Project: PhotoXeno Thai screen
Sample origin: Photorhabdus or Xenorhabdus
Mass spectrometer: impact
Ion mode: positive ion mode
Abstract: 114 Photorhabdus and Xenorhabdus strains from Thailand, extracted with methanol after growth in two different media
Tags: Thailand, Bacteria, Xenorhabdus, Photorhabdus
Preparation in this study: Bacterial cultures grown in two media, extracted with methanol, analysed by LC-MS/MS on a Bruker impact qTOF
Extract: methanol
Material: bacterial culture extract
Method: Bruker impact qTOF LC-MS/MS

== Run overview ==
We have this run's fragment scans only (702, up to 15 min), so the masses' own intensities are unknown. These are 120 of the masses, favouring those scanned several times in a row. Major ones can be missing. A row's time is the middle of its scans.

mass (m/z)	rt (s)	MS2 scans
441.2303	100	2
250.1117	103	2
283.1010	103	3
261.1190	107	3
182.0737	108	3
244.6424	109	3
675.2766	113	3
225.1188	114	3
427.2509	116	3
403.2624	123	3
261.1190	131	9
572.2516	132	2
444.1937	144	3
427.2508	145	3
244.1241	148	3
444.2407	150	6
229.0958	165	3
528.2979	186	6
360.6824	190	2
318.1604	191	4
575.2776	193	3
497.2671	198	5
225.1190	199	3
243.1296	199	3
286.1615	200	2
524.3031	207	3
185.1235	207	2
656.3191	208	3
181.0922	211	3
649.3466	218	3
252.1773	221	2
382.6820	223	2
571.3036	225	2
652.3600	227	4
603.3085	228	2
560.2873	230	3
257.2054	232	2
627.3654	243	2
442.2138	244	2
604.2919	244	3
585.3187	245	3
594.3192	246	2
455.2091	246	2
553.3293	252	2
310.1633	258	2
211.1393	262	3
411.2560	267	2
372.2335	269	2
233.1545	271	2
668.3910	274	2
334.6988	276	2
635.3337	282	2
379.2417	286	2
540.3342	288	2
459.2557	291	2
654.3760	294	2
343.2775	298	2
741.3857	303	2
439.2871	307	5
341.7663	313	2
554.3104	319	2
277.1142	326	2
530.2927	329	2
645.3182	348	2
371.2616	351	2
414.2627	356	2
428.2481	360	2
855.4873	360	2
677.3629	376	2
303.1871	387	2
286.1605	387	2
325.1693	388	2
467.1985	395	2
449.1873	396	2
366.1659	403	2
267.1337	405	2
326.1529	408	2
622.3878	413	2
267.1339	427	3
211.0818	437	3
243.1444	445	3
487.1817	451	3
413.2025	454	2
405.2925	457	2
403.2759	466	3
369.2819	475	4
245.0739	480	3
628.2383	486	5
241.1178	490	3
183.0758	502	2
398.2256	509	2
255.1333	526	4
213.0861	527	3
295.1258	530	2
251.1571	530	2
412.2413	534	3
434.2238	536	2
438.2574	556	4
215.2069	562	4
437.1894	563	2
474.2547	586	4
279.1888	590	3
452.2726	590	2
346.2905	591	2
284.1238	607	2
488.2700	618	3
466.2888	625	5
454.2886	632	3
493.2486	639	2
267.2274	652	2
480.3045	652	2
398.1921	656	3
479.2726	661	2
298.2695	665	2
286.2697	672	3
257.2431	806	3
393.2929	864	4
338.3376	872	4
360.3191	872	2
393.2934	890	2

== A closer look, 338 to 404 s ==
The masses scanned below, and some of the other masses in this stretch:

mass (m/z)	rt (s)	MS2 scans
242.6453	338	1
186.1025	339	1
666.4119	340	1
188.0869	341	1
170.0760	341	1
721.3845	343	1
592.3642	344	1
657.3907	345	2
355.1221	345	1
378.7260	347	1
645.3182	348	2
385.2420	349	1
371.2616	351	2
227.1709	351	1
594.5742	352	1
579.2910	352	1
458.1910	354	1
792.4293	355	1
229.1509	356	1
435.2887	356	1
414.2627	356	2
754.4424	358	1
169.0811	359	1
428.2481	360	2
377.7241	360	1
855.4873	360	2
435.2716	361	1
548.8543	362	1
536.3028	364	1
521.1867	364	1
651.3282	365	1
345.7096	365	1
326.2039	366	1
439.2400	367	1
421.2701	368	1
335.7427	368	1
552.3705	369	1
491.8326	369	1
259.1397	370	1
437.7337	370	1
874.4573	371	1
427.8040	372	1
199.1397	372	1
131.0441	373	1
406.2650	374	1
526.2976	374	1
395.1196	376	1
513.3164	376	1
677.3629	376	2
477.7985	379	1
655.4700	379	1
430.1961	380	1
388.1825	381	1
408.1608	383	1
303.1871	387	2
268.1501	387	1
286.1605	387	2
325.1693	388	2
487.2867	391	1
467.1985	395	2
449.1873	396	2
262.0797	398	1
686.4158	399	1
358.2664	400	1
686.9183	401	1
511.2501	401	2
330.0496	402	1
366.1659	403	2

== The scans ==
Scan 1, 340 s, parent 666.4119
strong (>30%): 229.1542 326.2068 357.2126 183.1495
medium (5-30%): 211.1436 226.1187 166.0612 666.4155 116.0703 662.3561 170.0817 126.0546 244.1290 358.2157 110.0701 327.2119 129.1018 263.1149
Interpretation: C32H56N7O8+; most likely C32H55N7O8 as [M+H]+. No structure assigned. (p = 0.94)

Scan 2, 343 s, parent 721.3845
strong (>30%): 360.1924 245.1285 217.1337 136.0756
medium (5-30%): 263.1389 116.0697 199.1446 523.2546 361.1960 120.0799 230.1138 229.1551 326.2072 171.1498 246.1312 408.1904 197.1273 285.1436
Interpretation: Fragment formulas: 523.2546 C28H35N4O6+, 217.1337 C13H17N2O+, 197.1273 C10H17N2O2+, 171.1498 C9H19N2O+, 136.0756 C8H10NO+, 116.0697 C5H10NO2+. C38H53N6O8+; most likely C38H52N6O8 as [M+H]+. No structure assigned. (p = 0.99) Class: Polypeptides.

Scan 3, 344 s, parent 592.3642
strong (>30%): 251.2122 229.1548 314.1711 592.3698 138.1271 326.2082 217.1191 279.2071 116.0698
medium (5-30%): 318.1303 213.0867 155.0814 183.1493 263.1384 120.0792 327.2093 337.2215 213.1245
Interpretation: Fragments with one fitting formula: 116.0698 C5H10NO2+.

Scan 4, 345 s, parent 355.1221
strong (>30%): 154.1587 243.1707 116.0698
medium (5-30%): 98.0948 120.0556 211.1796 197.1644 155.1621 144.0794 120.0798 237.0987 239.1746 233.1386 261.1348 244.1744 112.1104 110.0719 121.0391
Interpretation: Formula candidates: C16H24N2O3PS+, score 0.10. Fragments with one fitting formula: 154.1587 C10H20N+, 116.0698 C5H10NO2+, 112.1104 C7H14N+, 98.0948 C6H12N+.

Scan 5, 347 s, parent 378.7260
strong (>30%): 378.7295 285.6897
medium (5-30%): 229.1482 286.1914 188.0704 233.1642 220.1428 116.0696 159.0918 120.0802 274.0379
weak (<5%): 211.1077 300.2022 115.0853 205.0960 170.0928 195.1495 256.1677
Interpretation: Fragments with one fitting formula: 116.0696 C5H10NO2+, 115.0853 C5H11N2O+.

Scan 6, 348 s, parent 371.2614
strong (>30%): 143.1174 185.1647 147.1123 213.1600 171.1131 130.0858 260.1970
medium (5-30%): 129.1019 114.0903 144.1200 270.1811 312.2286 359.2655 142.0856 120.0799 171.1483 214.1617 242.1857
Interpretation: Formula candidates: C18H35N4O4+, score 0.15.

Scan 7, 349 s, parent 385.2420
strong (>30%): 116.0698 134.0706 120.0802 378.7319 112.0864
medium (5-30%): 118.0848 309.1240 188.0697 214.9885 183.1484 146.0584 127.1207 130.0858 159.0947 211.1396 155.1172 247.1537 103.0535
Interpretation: Fragments with one fitting formula: 127.1207 C7H15N2+, 118.0848 C5H12NO2+, 116.0698 C5H10NO2+.

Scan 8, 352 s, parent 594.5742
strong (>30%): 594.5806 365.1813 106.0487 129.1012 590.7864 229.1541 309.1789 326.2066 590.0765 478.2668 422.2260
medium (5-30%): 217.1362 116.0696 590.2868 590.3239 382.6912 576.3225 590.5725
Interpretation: Fragments with one fitting formula: 116.0696 C5H10NO2+, 106.0487 C3H8NO3+.

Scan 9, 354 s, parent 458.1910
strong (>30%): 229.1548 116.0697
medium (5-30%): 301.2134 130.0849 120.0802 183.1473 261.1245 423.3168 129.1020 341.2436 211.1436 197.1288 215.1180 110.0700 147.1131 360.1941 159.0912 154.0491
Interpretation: Formula candidates: C23H28N3O7+, score 0.09. Fragments with one fitting formula: 116.0697 C5H10NO2+.

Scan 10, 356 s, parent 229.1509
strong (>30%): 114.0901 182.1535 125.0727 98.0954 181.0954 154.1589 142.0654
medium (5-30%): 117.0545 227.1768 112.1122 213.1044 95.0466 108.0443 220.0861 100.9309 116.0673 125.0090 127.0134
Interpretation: Fragments with one fitting formula: 154.1589 C10H20N+, 112.1122 C7H14N+, 98.0954 C6H12N+.

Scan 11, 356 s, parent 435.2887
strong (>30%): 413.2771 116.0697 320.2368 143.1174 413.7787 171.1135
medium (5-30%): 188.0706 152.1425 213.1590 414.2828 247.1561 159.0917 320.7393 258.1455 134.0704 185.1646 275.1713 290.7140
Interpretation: Fragments with one fitting formula: 116.0697 C5H10NO2+.

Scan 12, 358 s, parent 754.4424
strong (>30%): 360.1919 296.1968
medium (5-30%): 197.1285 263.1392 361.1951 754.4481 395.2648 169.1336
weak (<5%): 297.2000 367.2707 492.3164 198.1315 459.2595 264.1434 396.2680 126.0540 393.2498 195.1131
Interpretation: Fragment formulas: 197.1285 C10H17N2O2+, 169.1336 C9H17N2O+. C39H60N7O8+; most likely C39H59N7O8 as [M+H]+. No structure assigned. (p = 0.89). Class: Polypeptides.
Chance of each structure for C39H59N7O8 [M+H]+:
  12% CC(C)C(N)C(=O)N1CCCC1C(=O)NC(C(=O)NC(C(=O)N1CCCC1C(=O)N1CCCC1C(=O)NC(Cc1ccccc1)C(=O)O)C(C)C)C(C)C (in silico)
  88% something else

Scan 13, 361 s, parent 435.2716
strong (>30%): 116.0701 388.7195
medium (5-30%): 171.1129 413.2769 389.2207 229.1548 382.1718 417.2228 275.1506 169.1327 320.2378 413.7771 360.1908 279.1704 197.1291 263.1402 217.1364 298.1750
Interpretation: Fragments with one fitting formula: 116.0701 C5H10NO2+.

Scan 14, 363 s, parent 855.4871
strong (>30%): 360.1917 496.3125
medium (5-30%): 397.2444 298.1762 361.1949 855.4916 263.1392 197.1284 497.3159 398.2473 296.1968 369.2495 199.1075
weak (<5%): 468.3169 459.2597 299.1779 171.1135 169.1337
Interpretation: [M+H]+ of C43H66N8O10; a weak lead is CC(C)C(NC(=O)C(NC(=O)C1CCCN1C(=O)C(N)C(C)O)C(C)C)C(=O)NC(C(=O)N1CCCC1C(=O)N1CCCC1C(=O)NC(Cc1ccccc1)C(=O)O)C(C)C or something close to it. (p = 0.61) Class: Polypeptides.

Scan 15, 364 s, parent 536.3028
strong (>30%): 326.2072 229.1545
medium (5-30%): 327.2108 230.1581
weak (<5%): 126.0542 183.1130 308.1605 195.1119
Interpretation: Peaks explained: 229.1545 C11H21N2O3+, 183.1130 C9H15N2O2+, 126.0542 C6H8NO2+. C26H42N5O7+; most likely C26H41N5O7 as [M+H]+. No structure assigned. (p = 1.00). Class: Polypeptides.
Chance of each structure for C26H41N5O7 [M+H]+:
  10% CCC(C)C(NC(=O)C1CCCN1C(=O)C1CCCN1C(=O)C(NC(=O)C1CCC(=O)N1)C(C)C)C(=O)O (in silico)
  6% CC(C)CC(NC(=O)C1CCCN1C(=O)C1CCCN1C(=O)C(NC(=O)C1CCC(=O)N1)C(C)C)C(=O)O (in silico)
  84% something else

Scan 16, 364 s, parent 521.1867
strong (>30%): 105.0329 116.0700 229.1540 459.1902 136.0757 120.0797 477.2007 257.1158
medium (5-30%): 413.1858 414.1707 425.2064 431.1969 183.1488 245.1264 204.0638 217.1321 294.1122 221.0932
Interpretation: Mass differences fit CO2 to 477.2007. Fragments with one fitting formula: 116.0700 C5H10NO2+.

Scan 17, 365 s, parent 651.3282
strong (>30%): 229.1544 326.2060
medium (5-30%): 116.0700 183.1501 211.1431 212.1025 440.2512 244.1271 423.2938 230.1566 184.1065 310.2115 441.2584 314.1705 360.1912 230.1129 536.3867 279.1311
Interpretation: C30H47N6O10+; most likely C30H46N6O10 as [M+H]+. No structure assigned. This scan alone may not settle the call. (p = 0.85)

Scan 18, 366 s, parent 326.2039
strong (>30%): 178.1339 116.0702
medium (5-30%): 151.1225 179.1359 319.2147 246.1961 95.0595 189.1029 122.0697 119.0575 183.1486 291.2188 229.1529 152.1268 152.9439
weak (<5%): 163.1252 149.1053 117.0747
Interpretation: C16H28N3O4+; most likely C16H27N3O4 as [M+H]+. No structure assigned. (p = 0.76)

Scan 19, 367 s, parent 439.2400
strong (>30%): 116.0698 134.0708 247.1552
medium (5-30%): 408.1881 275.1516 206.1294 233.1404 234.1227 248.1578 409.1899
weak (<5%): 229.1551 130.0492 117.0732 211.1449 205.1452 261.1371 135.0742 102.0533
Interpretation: Formula candidates: C22H35N2O7+, score 0.10. Fragments with one fitting formula: 116.0698 C5H10NO2+.

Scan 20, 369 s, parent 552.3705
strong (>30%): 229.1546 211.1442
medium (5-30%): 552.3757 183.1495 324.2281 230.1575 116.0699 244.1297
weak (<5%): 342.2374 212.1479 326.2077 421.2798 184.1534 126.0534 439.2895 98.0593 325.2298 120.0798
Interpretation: C28H50N5O6+; most likely C28H49N5O6 as [M+H]+. No structure assigned. (p = 0.95).
Chance of each structure for C28H49N5O6 [M+H]+:
  33% CC(C)CC(N)C(=O)N1CCCC1C(=O)NC(CC(C)C)C(=O)N1CCCC1C(=O)NC(CC(C)C)C(=O)O
  10% CCC(C)C(N)C(=O)N1CCCC1C(=O)NC(C(=O)N1CCCC1C(=O)NC(C(=O)O)C(C)CC)C(C)CC (in silico)
  57% something else

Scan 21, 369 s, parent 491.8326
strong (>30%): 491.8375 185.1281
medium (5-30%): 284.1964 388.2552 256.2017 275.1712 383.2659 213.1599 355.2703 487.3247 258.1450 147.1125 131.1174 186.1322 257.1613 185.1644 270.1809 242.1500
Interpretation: No annotation.

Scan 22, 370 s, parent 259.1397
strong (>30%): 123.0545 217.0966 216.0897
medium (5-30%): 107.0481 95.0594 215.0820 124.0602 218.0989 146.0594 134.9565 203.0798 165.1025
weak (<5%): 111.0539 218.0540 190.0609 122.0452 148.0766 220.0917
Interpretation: [M+H]+ of C15H18N2O2; best candidate, uncertain: lumizinone A, CC(C)Cc1ncc(Cc2ccc(O)cc2)[nH]c1=O. This scan alone may not settle the call. (p = 0.70).
Chance of each structure for C15H18N2O2 [M+H]+:
  70% lumizinone A, CC(C)Cc1ncc(Cc2ccc(O)cc2)[nH]c1=O
  30% something else

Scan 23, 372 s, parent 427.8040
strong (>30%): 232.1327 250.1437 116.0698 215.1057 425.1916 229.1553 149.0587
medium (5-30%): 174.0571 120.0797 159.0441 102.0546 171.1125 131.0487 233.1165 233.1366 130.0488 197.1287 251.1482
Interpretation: Fragments with one fitting formula: 116.0698 C5H10NO2+, 102.0546 C4H8NO2+.

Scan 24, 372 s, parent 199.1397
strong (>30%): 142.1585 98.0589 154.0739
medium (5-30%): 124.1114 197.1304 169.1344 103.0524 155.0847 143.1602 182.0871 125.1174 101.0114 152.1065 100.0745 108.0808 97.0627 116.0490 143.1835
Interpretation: Not annotated.

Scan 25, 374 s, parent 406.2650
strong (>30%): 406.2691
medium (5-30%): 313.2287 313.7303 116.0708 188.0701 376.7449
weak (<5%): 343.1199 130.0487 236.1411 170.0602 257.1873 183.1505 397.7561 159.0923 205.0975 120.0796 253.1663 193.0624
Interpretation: Fragments with one fitting formula: 116.0708 C5H10NO2+.

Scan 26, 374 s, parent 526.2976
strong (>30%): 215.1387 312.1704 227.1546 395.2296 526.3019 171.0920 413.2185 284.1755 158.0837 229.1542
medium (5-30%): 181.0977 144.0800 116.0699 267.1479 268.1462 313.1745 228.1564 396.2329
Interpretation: Fragments with one fitting formula: 116.0699 C5H10NO2+.

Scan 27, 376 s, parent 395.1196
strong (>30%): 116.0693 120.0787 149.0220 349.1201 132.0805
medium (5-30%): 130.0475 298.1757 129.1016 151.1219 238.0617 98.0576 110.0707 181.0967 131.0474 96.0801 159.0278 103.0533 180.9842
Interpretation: Formula candidates: C14H24N2O9P+, score 0.33; C21H19N2O6+, score 0.08. Fragments with one fitting formula: 116.0693 C5H10NO2+.

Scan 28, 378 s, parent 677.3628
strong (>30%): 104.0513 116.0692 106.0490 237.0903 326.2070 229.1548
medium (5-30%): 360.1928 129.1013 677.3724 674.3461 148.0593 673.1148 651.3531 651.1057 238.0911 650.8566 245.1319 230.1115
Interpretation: Best ion formula, uncertain: C36H49N6O7+. This scan alone may not settle the call. (p = 0.73)

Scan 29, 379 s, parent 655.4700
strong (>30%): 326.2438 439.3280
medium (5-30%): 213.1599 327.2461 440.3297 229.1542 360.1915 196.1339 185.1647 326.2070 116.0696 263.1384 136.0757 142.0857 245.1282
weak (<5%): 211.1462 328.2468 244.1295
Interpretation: C33H63N6O7+; most likely C33H62N6O7 as [M+H]+. No structure assigned. (p = 0.92)

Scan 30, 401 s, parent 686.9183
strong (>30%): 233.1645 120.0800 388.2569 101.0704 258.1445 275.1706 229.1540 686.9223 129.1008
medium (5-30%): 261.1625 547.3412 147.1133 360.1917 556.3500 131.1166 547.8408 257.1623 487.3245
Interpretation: Fragments with one fitting formula: 101.0704 C4H9N2O+.

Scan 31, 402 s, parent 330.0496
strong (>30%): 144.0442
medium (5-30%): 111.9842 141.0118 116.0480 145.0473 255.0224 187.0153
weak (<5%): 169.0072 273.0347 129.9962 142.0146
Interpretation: [M+H]+ of C15H11N3O4S, probably Indolokine A3, O=C(O)CNC(=O)c1csc(C(=O)c2c[nH]c3ccccc23)n1. (p = 0.79). Class: Carboxylic acids and derivatives.
Chance of each structure for C15H11N3O4S [M+H]+:
  79% Indolokine A3, O=C(O)CNC(=O)c1csc(C(=O)c2c[nH]c3ccccc23)n1
  21% something else

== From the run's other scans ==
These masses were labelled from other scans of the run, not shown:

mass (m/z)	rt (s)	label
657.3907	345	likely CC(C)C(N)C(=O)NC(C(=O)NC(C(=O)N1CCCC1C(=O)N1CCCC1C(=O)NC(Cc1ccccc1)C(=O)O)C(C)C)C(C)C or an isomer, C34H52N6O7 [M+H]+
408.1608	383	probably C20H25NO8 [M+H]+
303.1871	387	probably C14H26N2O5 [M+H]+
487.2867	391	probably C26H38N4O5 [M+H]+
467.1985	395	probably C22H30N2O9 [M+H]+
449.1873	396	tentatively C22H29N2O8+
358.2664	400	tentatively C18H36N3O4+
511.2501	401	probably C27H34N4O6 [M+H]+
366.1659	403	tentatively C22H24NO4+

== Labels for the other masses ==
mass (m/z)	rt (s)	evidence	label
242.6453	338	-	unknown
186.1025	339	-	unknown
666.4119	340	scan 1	probably C32H55N7O8 [M+H]+
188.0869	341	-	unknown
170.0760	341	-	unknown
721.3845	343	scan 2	probably C38H52N6O8 [M+H]+
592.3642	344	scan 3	unknown
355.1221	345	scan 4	unknown
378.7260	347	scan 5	unknown
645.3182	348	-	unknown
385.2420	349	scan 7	unknown
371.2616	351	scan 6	unknown
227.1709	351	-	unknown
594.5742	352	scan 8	unknown
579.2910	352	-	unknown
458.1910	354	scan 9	unknown
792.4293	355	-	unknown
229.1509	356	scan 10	unknown
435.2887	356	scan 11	unknown
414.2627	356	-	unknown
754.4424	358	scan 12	probably C39H59N7O8 [M+H]+
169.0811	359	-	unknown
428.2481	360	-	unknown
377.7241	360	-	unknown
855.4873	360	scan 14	tentatively CC(C)C(NC(=O)C(NC(=O)C1CCCN1C(=O)C(N)C(C)O)C(C)C)C(=O)NC(C(=O)N1CCCC1C(=O)N1CCCC1C(=O)NC(Cc1ccccc1)C(=O)O)C(C)C or an isomer, C43H66N8O10 [M+H]+
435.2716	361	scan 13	unknown
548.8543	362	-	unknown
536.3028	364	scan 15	probably C26H41N5O7 [M+H]+
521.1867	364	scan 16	unknown
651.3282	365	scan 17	probably C30H46N6O10 [M+H]+
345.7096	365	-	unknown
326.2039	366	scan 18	probably C16H27N3O4 [M+H]+
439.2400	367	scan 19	unknown
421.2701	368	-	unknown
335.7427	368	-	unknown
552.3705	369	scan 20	probably C28H49N5O6 [M+H]+
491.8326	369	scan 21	unknown
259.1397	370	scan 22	tentatively lumizinone A, C15H18N2O2 [M+H]+
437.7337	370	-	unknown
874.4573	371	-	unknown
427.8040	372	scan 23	unknown
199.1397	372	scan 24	unknown
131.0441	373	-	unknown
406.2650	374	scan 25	unknown
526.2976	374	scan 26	unknown
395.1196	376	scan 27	unknown
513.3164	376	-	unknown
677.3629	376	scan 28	tentatively C36H49N6O7+
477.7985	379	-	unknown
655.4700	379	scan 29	probably C33H62N6O7 [M+H]+
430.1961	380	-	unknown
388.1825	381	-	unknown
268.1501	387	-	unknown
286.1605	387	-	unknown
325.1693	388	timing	probably [M+Na]+ of the molecule that gives 303.1871 (C14H26N2O5)
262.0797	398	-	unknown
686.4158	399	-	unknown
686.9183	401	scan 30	unknown
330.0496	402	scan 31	likely Indolokine A3, C15H11N3O4S [M+H]+

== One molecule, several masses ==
- At 387 s, 2 masses probably come from one molecule, C14H26N2O5: 303.1871 [M+H]+ and 325.1693 [M+Na]+.